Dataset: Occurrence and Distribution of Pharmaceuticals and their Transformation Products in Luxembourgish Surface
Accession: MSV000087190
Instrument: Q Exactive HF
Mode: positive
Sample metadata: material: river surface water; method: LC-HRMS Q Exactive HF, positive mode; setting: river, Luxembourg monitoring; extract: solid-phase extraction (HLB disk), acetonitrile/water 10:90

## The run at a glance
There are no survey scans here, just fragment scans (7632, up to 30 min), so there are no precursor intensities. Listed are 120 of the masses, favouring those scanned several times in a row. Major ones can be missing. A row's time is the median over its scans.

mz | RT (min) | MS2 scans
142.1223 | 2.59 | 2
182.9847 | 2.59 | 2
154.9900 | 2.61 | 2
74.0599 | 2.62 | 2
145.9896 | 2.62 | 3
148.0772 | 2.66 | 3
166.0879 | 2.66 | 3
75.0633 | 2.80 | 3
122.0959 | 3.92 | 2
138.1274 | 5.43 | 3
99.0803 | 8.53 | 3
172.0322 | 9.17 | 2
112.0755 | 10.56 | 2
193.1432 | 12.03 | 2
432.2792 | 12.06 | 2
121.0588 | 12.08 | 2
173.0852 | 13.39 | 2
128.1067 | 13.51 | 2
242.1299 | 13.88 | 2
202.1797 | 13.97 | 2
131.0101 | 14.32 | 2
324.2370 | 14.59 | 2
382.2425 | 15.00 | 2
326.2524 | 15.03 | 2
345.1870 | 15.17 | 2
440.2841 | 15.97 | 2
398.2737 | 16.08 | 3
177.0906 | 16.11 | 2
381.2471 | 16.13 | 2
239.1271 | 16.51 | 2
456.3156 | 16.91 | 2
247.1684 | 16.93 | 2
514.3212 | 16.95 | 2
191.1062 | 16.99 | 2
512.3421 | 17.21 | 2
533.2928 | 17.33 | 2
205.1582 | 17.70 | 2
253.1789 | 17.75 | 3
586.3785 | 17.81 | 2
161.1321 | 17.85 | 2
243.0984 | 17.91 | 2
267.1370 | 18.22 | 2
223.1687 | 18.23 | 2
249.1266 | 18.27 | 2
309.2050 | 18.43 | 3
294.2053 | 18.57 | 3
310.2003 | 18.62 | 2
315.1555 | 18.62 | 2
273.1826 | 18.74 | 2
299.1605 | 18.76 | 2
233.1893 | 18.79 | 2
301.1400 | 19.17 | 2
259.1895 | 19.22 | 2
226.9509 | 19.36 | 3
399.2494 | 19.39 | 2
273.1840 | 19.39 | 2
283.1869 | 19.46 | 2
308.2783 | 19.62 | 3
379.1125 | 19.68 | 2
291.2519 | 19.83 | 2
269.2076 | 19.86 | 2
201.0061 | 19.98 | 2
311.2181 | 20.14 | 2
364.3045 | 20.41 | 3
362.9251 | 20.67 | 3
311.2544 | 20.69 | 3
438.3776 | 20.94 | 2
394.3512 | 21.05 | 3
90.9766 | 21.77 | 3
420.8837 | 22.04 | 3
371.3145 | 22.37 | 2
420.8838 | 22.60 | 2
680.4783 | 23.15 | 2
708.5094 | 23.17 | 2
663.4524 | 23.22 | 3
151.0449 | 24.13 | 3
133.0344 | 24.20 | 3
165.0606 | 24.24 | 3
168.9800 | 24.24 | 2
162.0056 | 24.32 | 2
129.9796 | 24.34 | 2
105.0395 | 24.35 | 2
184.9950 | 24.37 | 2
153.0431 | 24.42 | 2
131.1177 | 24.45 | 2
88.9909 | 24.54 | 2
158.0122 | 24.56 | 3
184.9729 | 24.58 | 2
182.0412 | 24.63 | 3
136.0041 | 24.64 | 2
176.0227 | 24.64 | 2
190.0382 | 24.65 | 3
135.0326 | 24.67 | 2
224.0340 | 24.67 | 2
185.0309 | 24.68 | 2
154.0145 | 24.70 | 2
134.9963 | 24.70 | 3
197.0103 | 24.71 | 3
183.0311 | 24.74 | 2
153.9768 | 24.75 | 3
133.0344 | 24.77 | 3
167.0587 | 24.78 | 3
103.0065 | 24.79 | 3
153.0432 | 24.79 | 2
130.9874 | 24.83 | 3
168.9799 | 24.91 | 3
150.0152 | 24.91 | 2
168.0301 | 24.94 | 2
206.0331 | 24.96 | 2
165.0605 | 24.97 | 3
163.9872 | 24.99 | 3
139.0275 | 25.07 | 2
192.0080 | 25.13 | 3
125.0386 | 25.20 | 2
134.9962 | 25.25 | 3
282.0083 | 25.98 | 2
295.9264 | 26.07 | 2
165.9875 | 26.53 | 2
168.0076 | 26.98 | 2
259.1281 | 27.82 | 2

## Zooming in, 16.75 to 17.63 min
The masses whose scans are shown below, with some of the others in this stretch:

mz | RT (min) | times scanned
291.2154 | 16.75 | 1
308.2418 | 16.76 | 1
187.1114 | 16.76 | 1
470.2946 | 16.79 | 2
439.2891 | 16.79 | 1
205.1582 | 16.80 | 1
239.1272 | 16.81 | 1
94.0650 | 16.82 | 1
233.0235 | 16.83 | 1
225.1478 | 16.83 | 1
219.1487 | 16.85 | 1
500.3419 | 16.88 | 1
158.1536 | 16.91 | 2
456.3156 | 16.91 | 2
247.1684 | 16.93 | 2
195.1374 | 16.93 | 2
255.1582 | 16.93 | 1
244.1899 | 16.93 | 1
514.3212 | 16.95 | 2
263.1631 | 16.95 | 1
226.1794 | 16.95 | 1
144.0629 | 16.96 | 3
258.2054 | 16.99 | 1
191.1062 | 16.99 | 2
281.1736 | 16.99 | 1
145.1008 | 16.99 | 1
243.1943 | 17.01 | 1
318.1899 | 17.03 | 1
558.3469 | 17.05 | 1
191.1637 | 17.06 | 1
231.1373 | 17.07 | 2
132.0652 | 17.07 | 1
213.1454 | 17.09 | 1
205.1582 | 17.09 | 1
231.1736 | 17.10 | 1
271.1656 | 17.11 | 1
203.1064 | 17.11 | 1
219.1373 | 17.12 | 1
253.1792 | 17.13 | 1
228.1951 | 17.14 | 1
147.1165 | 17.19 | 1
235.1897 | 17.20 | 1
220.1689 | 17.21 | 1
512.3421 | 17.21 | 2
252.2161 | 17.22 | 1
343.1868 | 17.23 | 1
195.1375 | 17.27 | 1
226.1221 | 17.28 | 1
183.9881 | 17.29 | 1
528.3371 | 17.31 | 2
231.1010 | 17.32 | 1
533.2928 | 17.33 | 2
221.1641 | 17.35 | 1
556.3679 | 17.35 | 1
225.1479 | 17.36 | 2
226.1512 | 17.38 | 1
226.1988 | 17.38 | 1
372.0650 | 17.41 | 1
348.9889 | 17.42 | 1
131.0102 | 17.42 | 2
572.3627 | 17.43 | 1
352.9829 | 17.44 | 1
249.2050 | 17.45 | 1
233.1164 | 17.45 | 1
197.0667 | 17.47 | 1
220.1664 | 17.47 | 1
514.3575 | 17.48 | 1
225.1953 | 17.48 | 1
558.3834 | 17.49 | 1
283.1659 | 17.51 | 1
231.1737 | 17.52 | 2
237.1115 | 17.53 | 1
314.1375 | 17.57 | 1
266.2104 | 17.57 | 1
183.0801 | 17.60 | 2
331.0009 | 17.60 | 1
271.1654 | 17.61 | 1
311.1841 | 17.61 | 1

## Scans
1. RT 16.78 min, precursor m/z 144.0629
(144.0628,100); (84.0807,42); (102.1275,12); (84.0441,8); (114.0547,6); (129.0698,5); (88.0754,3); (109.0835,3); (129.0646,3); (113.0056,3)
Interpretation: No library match. Formula: undetermined. Low-mass fragments fit 88.0754 C4H10NO+.

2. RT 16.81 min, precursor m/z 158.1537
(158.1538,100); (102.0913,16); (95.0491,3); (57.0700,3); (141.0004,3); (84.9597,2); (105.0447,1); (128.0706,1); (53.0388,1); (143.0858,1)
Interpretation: Ion C9H20NO+, likely [M+H]+ of C9H19NO; structure open. (p = 0.96).
Peak formulas, by exact mass: 158.1538 C9H20NO+ (precursor) | 102.0913 C5H12NO+ loss of C4H8 | 57.0700 C4H9+ | 53.0388 C4H5+

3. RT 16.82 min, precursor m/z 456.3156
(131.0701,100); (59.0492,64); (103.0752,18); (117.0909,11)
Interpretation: Ion C21H46NO9+, likely [M+NH4]+ of C21H42O9; structure open. (p = 0.99). Class: Organooxygen compounds.
Structure candidates for C21H42O9 [M+NH4]+, most likely first: CC(O)COC(C)COC(C)COC(C)COC(C)COC(C)COC(C)C(=O)O (in silico): 15% | CC(O)COC(C)COC(C)COC(C)COC(C)COC(C)COCCC(=O)O: 5% | other: 80%
Peak formulas, by exact mass: 131.0701 C6H11O3+ | 117.0909 C6H13O2+ | 103.0752 C5H11O2+ | 59.0492 C3H7O+

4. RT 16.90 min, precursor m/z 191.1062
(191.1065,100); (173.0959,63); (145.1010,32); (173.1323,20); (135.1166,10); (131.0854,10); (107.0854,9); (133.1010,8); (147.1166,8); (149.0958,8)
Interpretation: Composition C12H15O2+; not identified further. (p = 1.00).
Peak formulas, by exact mass: 191.1065 C12H15O2+ (precursor) | 173.0959 C12H13O+ loss of H2O | 149.0958 C10H13O+ loss of C2H2O | 147.1166 C11H15+ loss of CO2 | 145.1010 C11H13+ loss of CH2O2 | 135.1166 C10H15+ loss of C2O2 | 133.1010 C10H13+ loss of C2H2O2 | 131.0854 C10H11+ loss of C2H4O2 | 107.0854 C8H11+ loss of C4H4O2

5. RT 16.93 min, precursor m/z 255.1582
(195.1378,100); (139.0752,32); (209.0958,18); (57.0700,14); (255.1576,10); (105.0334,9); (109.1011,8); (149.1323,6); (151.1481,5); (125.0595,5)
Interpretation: Composition C14H23O4+; not identified further. (p = 0.99).
Peak formulas, by exact mass: 255.1576 C14H23O4+ (precursor) | 195.1378 C12H19O2+ loss of C2H4O2 | 151.1481 C11H19+ | 149.1323 C11H17+ | 139.0752 C8H11O2+ | 125.0595 C7H9O2+ | 109.1011 C8H13+ | 105.0334 C7H5O+ | 57.0700 C4H9+

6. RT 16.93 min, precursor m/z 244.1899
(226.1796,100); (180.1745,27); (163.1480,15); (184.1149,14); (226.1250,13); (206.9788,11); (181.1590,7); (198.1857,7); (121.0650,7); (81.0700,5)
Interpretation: Ion C13H26NO3+, likely [M+H]+ of C13H25NO3; structure open. (p = 0.93). Class: Fatty Acyls.
Structure candidates for C13H25NO3 [M+H]+, most likely first: 13-amino-13-oxotridecanoic acid, NC(=O)CCCCCCCCCCCC(=O)O (in silico): 21% | other: 79%
Peak formulas, by exact mass: 226.1796 C13H24NO2+ loss of H2O | 198.1857 C12H24NO+ loss of CH2O2 | 181.1590 C12H21O+ loss of CH5NO2 | 180.1745 C12H22N+ loss of CH2O2 + H2O | 163.1480 C12H19+ | 121.0650 C8H9O+ | 81.0700 C6H9+

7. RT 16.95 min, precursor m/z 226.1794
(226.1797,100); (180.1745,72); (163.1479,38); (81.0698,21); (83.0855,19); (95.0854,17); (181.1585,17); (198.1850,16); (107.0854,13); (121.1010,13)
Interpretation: Appears at about the same time as scan 6, and together they fit one molecule, C13H25NO3, as [M+H]+ there and [M+H-H2O]+ here. That would make the ion C13H24NO2+.
Peak formulas, by exact mass: 226.1797 C13H24NO2+ (precursor) | 181.1585 C12H21O+ loss of CH3NO | 180.1745 C12H22N+ loss of CH2O2 | 163.1479 C12H19+ loss of CH5NO2 | 121.1010 C9H13+ | 107.0854 C8H11+ | 95.0854 C7H11+ | 83.0855 C6H11+ | 81.0698 C6H9+

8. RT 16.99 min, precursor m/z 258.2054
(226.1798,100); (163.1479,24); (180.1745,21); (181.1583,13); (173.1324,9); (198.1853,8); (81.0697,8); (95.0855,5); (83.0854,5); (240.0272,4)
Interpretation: Ion C14H28NO3+, likely [M+H]+ of C14H27NO3; structure open. (p = 0.98). Class: Fatty Acyls.
Structure candidates for C14H27NO3 [M+H]+, most likely first: COC(=O)CCCCCCCCCCCC(N)=O (in silico): 9% | 14-amino-14-oxotetradecanoic acid, NC(=O)CCCCCCCCCCCCC(=O)O (in silico): 3% | other: 88%
Peak formulas, by exact mass: 226.1798 C13H24NO2+ loss of CH4O | 198.1853 C12H24NO+ loss of C2H4O2 | 181.1583 C12H21O+ loss of C2H7NO2 | 180.1745 C12H22N+ loss of C2H6O3 | 173.1324 C13H17+ | 163.1479 C12H19+ | 95.0855 C7H11+ | 83.0854 C6H11+ | 81.0697 C6H9+

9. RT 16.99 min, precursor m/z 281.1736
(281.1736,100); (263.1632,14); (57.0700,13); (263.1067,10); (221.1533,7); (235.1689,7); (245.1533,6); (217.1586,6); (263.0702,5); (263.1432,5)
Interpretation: Composition C16H25O4+; not identified further. (p = 0.92).
Peak formulas, by exact mass: 281.1736 C16H25O4+ (precursor) | 263.1632 C16H23O3+ loss of H2O | 245.1533 C16H21O2+ loss of 2 H2O | 235.1689 C15H23O2+ loss of CH2O2 | 221.1533 C14H21O2+ loss of C2H4O2 | 217.1586 C15H21O+ loss of CH2O2 + H2O | 57.0700 C4H9+

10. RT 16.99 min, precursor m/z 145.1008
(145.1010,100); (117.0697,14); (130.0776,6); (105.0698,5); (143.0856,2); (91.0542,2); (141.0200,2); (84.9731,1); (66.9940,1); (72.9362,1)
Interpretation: Composition C11H13+; not identified further. (p = 1.00).
Peak formulas, by exact mass: 145.1010 C11H13+ (precursor) | 130.0776 C10H10+• | 117.0697 C9H9+ loss of C2H4 | 105.0698 C8H9+ loss of C3H4 | 91.0542 C7H7+ loss of C4H6

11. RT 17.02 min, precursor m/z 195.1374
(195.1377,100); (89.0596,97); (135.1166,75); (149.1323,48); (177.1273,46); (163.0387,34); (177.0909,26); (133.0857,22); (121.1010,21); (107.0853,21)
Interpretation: Ion C12H19O2+, likely [M+H]+ of C12H18O2; structure open. (p = 0.90).
Peak formulas, by exact mass: 195.1377 C12H19O2+ (precursor) | 177.1273 C12H17O+ loss of H2O | 149.1323 C11H17+ loss of CH2O2 | 135.1166 C10H15+ loss of C2H4O2 | 121.1010 C9H13+ loss of C3H6O2 | 107.0853 C8H11+ loss of C4H8O2

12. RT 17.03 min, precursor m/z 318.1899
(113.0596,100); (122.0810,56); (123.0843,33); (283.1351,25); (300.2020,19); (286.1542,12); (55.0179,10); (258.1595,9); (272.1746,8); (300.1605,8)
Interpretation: Ion formula probably C15H28NO6+. Another ion of the same compound would help confirm this. (p = 0.72).
Peak formulas, by exact mass: 113.0596 C6H9O2+ | 55.0179 C3H3O+

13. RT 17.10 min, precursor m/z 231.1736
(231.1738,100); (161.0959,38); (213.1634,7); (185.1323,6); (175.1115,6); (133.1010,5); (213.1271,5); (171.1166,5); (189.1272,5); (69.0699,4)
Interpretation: Composition C16H23O+; not identified further. (p = 0.99).
Peak formulas, by exact mass: 231.1738 C16H23O+ (precursor) | 213.1634 C16H21+ loss of H2O | 189.1272 C13H17O+ loss of C3H6 | 185.1323 C14H17+ loss of C2H6O | 175.1115 C12H15O+ loss of C4H8 | 171.1166 C13H15+ loss of C3H8O | 161.0959 C11H13O+ loss of C5H10 | 133.1010 C10H13+ loss of C6H10O | 69.0699 C5H9+

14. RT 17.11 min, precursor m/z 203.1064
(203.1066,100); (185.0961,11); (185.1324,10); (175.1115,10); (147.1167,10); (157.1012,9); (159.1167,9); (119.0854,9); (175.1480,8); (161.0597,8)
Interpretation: Composition C13H15O2+; not identified further. (p = 0.98).
Peak formulas, by exact mass: 203.1066 C13H15O2+ (precursor) | 185.0961 C13H13O+ loss of H2O | 175.1115 C12H15O+ loss of CO | 161.0597 C10H9O2+ loss of C3H6 | 159.1167 C12H15+ loss of CO2 | 157.1012 C12H13+ loss of CH2O2 | 147.1167 C11H15+ loss of C2O2 | 119.0854 C9H11+ loss of C4H4O2

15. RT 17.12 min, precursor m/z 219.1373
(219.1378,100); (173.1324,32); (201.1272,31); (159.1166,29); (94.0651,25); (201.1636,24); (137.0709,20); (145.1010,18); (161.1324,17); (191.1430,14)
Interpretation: Composition C14H19O2+; not identified further. (p = 0.98).
Peak formulas, by exact mass: 219.1378 C14H19O2+ (precursor) | 201.1272 C14H17O+ loss of H2O | 191.1430 C13H19O+ loss of CO | 173.1324 C13H17+ loss of CH2O2 | 161.1324 C12H17+ loss of C2H2O2 | 159.1166 C12H15+ loss of C2H4O2 | 145.1010 C11H13+ loss of C3H6O2

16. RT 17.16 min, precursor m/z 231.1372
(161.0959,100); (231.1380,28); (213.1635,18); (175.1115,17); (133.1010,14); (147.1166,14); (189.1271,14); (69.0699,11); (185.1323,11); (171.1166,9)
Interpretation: Composition C15H19O2+; not identified further. (p = 1.00).
Structure candidates for C15H20O3 [M+H-H2O]+, most likely first: CC1=C2C(=CC(C)(C)C2O)C(=O)C(C)(O)C12CC2: 6% | Hirsutenol A, CC1C(=O)CC2CC3=C(C(O)C(C)(C)C3=O)C21C: 4% | other: 90%
Peak formulas, by exact mass: 231.1380 C15H19O2+ (precursor) | 189.1271 C13H17O+ loss of C2H2O | 185.1323 C14H17+ loss of CH2O2 | 175.1115 C12H15O+ loss of C3H4O | 171.1166 C13H15+ loss of C2H4O2 | 161.0959 C11H13O+ loss of C4H6O | 147.1166 C11H15+ loss of C4H4O2 | 133.1010 C10H13+ loss of C5H6O2 | 69.0699 C5H9+

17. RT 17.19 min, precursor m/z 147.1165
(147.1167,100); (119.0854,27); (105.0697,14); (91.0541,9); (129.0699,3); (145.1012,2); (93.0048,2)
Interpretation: Composition C11H15+; not identified further. (p = 1.00).
Peak formulas, by exact mass: 147.1167 C11H15+ (precursor) | 119.0854 C9H11+ loss of C2H4 | 105.0697 C8H9+ loss of C3H6 | 91.0541 C7H7+ loss of C4H8

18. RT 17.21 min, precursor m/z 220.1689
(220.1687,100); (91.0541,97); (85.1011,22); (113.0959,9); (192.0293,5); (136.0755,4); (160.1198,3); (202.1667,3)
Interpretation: Composition C14H22NO+; not identified further. (p = 0.98).
Peak formulas, by exact mass: 220.1687 C14H22NO+ (precursor) | 113.0959 C7H13O+ | 91.0541 C7H7+ | 85.1011 C6H13+

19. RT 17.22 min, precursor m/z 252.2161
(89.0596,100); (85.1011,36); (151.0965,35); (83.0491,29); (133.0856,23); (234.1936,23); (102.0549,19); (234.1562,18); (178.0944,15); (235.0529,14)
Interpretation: Ion formula probably C12H30NO4+. (p = 0.59).
Structure candidates for C12H26O4 [M+NH4]+, most likely first: 2-[2-(2-hexoxyethoxy)ethoxy]ethanol, CCCCCCOCCOCCOCCO: 23% | other: 77%
Peak formulas, by exact mass: 151.0965 C6H15O4+ | 133.0856 C6H13O3+ | 89.0596 C4H9O2+ | 85.1011 C6H13+ | 83.0491 C5H7O+

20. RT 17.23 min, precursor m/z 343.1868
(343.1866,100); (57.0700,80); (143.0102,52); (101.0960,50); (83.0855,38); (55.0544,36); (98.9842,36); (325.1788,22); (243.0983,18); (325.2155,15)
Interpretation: Ion C14H32O7P+, likely [M+H]+ of C14H31O7P; structure open. (p = 0.91). Class: Organic phosphoric acids and derivatives.
Peak formulas, by exact mass: 343.1866 C14H32O7P+ (precursor) | 325.1788 C14H30O6P+ loss of H2O | 243.0983 C8H20O6P+ | 143.0102 C2H8O5P+ | 101.0960 C6H13O+ | 98.9842 H4O4P+ | 83.0855 C6H11+ | 57.0700 C4H9+ | 55.0544 C4H7+

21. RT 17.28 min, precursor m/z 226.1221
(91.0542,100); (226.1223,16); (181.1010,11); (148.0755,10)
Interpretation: Composition C15H16NO+; not identified further. (p = 1.00).
Peak formulas, by exact mass: 226.1223 C15H16NO+ (precursor) | 181.1010 C14H13+ loss of CH3NO | 148.0755 C9H10NO+ loss of C6H6 | 91.0542 C7H7+

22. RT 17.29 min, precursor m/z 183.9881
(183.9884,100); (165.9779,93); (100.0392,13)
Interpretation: Ion formula probably C7H6NOS2+. (p = 0.54).
Peak formulas, by exact mass: 183.9884 C7H6NOS2+ (precursor) | 165.9779 C7H4NS2+ loss of H2O

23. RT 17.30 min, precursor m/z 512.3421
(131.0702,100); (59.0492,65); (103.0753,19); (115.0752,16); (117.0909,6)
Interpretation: Ion formula probably C24H50NO10+. (p = 0.64).
Peak formulas, by exact mass: 131.0702 C6H11O3+ | 117.0909 C6H13O2+ | 115.0752 C6H11O2+ | 103.0753 C5H11O2+ | 59.0492 C3H7O+

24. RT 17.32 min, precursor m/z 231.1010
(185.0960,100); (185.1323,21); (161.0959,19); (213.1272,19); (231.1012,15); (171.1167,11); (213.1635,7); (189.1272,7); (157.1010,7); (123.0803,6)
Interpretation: Ion C14H15O3+, likely [M+H]+ of C14H14O3; structure open. (p = 0.95).
Peak formulas, by exact mass: 231.1012 C14H15O3+ (precursor) | 185.0960 C13H13O+ loss of CH2O2 | 161.0959 C11H13O+ loss of C3H2O2 | 157.1010 C12H13+ loss of C2H2O3 | 123.0803 C8H11O+

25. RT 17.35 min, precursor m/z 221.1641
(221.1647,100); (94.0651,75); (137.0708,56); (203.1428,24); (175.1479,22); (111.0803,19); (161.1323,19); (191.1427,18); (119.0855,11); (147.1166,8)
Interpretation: Ion C13H21N2O+, likely [M+H]+ of C13H20N2O; structure open. (p = 0.98). Class: Benzene and substituted derivatives.
Peak formulas, by exact mass: 221.1647 C13H21N2O+ (precursor) | 161.1323 C12H17+ loss of CH4N2O | 147.1166 C11H15+ loss of C2H6N2O | 137.0708 C7H9N2O+ loss of C6H12 | 119.0855 C9H11+ | 111.0803 C7H11O+ | 94.0651 C6H8N+

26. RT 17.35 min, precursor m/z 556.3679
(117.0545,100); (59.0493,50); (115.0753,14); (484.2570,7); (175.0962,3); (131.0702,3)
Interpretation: Ion C26H54NO11+, likely [M+NH4]+ of C26H50O11; structure open. (p = 0.83).
Peak formulas, by exact mass: 117.0545 C5H9O3+ | 115.0753 C6H11O2+ | 59.0493 C3H7O+

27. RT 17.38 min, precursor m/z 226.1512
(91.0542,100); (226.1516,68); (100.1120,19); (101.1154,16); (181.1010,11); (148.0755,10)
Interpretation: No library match. Formula: undetermined. Low-mass fragments fit 100.1120 C6H14N+.

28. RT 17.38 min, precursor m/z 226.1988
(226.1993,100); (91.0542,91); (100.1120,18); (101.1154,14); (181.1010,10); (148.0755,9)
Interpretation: Likely Dicyclohexylurea, O=C(NC1CCCCC1)NC1CCCCC1 (C13H24N2O, [M+H]+). The selected precursor is its M+1 isotope peak. (p = 0.88)

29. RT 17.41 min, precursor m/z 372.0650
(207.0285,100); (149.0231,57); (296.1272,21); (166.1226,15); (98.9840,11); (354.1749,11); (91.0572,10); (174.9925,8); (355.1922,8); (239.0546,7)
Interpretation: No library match. Formula candidates: C16H19ClNO5S+ 0.10.

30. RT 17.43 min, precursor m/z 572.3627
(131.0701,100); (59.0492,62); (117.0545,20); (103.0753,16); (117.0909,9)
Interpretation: Ion C26H54NO12+, likely [M+NH4]+ of C26H50O12; structure open. (p = 0.98).
Peak formulas, by exact mass: 131.0701 C6H11O3+ | 117.0909 C6H13O2+ | 117.0545 C5H9O3+ | 103.0753 C5H11O2+ | 59.0492 C3H7O+

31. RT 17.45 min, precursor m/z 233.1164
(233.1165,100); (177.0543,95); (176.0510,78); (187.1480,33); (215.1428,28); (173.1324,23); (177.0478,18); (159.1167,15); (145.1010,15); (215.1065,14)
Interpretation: Composition C14H17O3+; not identified further. (p = 0.99).
Peak formulas, by exact mass: 233.1165 C14H17O3+ (precursor) | 215.1065 C14H15O2+ loss of H2O | 177.0543 C10H9O3+ loss of C4H8 | 159.1167 C12H15+ loss of C2H2O3 | 145.1010 C11H13+ loss of C3H4O3

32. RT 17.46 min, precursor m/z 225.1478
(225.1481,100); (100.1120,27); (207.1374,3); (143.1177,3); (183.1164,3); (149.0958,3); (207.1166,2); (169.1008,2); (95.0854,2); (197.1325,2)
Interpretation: Ion C13H21O3+, likely [M+H]+ of C13H20O3; structure open.

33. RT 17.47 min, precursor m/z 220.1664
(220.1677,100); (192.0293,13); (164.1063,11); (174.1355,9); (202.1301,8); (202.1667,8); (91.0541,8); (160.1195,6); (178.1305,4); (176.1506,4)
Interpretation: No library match. Formula: undetermined.

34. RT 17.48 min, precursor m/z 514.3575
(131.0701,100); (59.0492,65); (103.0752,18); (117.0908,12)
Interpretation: Ion C24H52NO10+, likely [M+NH4]+ of C24H48O10; structure open. (p = 0.98).
Structure candidates for C24H48O10 [M+NH4]+, most likely first: CC(O)COC(C)COC(C)COC(C)COC(C)COC(C)COC(C)COC(C)C(=O)O (in silico): 16% | CC(O)COC(C)COC(C)COC(C)C(=O)OC(C)COC(C)COC(C)COC(C)CO: 8% | CC(O)COC(C)COC(C)COC(C)COC(C)COC(C)COC(C)COCCC(=O)O: 4% | other: 72%
Peak formulas, by exact mass: 131.0701 C6H11O3+ | 117.0908 C6H13O2+ | 103.0752 C5H11O2+ | 59.0492 C3H7O+

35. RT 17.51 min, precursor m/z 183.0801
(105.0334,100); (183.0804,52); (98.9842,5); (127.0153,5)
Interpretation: Likely Benzophenone, O=C(c1ccccc1)c1ccccc1 (C13H10O, [M+H]+). (p = 0.85). Class: Benzene and substituted derivatives.
Structure candidates for C13H10O [M+H]+, most likely first: Benzophenone, O=C(c1ccccc1)c1ccccc1: 85% | other: 15%
Peak formulas, by exact mass: 183.0804 C13H11O+ (precursor) | 105.0334 C7H5O+ benzoyl

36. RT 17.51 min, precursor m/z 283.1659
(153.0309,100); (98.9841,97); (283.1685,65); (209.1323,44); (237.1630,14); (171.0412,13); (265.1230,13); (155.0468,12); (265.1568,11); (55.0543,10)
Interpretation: Ion C12H28O5P+, likely [M+H]+ of C12H27O5P; structure open. (p = 0.88). Class: Organic phosphoric acids and derivatives.
Structure candidates for C12H27O5P [M+H]+, most likely first: dibutyl 3-hydroxybutyl phosphate, CCCCOP(=O)(OCCCC)OCCC(C)O: 7% | CCCCOP(=O)(OCCCC)OCC(O)CC (in silico): 4% | other: 89%
Peak formulas, by exact mass: 283.1685 C12H28O5P+ (precursor) | 265.1568 C12H26O4P+ loss of H2O | 171.0412 C4H12O5P+ | 155.0468 C4H12O4P+ | 153.0309 C4H10O4P+ | 98.9841 H4O4P+ | 55.0543 C4H7+

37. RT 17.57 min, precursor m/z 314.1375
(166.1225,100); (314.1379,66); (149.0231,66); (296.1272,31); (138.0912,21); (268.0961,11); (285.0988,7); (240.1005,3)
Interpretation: [M+H]+ of 2-[4-(Diethylamino)-2-hydroxybenzoyl]benzoic acid (C18H19NO4); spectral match. CCN(CC)c1ccc(C(=O)c2ccccc2C(=O)O)c(O)c1.
Peak formulas, by exact mass: 314.1379 C18H20NO4+ (precursor) | 296.1272 C18H18NO3+ loss of H2O | 268.0961 C16H14NO3+ loss of C2H6O | 240.1005 C15H14NO2+ loss of C3H6O2 | 166.1225 C10H16NO+ (piece *c1ccc(N(CC)CC)cc1O) | 149.0231 C8H5O3+ (piece *C(=O)c1ccccc1C(=O)O) | 138.0912 C8H12NO+

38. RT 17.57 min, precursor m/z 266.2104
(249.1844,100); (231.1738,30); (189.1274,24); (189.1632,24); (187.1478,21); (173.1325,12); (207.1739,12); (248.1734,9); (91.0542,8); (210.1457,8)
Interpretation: Composition C16H28NO2+; not identified further. (p = 0.97).
Peak formulas, by exact mass: 249.1844 C16H25O2+ loss of NH3 | 231.1738 C16H23O+ loss of H2O + NH3 | 207.1739 C14H23O+ loss of C2H5NO | 189.1632 C14H21+ loss of C2H7NO2 | 189.1274 C13H17O+ | 187.1478 C14H19+ | 173.1325 C13H17+ | 91.0542 C7H7+

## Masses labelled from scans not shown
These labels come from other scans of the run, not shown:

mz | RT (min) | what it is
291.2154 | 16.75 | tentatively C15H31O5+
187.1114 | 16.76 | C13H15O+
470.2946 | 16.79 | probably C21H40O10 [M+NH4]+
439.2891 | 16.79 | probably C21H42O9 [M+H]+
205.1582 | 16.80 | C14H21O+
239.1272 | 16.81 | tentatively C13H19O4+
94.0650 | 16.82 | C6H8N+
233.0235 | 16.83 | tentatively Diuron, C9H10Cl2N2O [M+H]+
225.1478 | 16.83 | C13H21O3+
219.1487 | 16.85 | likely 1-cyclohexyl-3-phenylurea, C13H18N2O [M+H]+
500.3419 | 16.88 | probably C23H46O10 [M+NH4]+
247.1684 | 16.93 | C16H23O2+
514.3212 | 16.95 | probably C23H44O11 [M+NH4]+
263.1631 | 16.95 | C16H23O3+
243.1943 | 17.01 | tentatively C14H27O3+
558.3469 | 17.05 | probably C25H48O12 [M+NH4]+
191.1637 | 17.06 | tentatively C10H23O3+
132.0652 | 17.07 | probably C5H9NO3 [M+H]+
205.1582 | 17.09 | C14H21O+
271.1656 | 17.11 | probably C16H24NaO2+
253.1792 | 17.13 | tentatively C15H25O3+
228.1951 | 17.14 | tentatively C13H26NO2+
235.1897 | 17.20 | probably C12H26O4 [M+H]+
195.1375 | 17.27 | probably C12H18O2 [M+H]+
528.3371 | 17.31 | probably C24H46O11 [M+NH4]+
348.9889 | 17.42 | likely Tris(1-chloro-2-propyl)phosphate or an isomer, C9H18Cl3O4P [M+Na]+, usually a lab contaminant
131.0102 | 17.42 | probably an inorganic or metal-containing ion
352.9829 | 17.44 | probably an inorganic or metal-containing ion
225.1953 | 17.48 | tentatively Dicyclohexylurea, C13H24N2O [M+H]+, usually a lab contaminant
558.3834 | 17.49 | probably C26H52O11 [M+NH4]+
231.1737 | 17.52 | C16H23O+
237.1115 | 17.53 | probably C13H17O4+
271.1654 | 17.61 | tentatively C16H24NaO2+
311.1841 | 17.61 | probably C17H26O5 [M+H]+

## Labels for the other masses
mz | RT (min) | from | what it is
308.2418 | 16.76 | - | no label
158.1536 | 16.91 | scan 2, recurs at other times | probably C9H19NO [M+H]+ (perhaps background, or a peak's tail)
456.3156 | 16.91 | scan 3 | probably C21H42O9 [M+NH4]+
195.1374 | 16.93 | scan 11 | probably C12H18O2 [M+H]+
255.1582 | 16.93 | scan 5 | C14H23O4+
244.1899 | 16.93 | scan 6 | probably C13H25NO3 [M+H]+
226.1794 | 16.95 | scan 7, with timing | probably [M+H-H2O]+ of the molecule that gives 244.1899 (C13H25NO3)
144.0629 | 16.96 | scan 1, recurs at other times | no label (perhaps background, or a peak's tail)
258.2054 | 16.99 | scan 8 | probably C14H27NO3 [M+H]+
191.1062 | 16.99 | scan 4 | C12H15O2+
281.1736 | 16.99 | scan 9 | C16H25O4+
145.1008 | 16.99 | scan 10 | C11H13+
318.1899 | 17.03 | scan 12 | tentatively C15H28NO6+
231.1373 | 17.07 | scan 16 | C15H19O2+
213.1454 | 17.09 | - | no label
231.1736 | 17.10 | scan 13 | C16H23O+
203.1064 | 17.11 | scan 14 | C13H15O2+
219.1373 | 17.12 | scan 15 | C14H19O2+
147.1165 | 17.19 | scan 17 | C11H15+
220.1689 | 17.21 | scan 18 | C14H22NO+
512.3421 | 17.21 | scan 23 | tentatively C24H50NO10+
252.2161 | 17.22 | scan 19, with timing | probably [M+NH4]+ of the molecule that gives 235.1897 (C12H26O4)
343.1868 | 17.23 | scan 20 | probably C14H31O7P [M+H]+
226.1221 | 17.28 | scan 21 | C15H16NO+
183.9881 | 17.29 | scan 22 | tentatively C7H6NOS2+
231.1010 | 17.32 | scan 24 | probably C14H14O3 [M+H]+
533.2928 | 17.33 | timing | probably [M+Na]+ of the molecule that gives 528.3371 (C24H46O11)
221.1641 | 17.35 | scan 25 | probably C13H20N2O [M+H]+
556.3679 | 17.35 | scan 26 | probably C26H50O11 [M+NH4]+
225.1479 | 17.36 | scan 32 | probably C13H20O3 [M+H]+
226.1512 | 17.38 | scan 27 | no label
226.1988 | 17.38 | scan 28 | perhaps an isotope peak of C13H25N2O+
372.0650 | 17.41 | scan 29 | no label
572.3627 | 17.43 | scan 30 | probably C26H50O12 [M+NH4]+
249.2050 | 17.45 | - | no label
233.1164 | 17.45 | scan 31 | C14H17O3+
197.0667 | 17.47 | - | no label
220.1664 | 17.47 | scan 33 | no label
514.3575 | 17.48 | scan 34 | probably C24H48O10 [M+NH4]+
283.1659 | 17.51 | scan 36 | probably C12H27O5P [M+H]+
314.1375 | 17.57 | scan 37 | putatively 2-[4-(Diethylamino)-2-hydroxybenzoyl]benzoic acid, C18H19NO4 [M+H]+, usually a lab contaminant
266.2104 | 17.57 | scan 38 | C16H28NO2+
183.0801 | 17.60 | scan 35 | likely Benzophenone, C13H10O [M+H]+, usually a lab contaminant
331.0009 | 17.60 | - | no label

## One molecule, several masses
- At 16.93 min, 2 masses probably come from one molecule, C13H25NO3: 244.1899 [M+H]+ and 226.1794 [M+H-H2O]+.
- At 17.20 min, 2 masses probably come from one molecule, C12H26O4: 235.1897 [M+H]+ and 252.2161 [M+NH4]+.
- At 17.31 min, 2 masses probably come from one molecule, C24H46O11: 528.3371 [M+NH4]+ and 533.2928 [M+Na]+.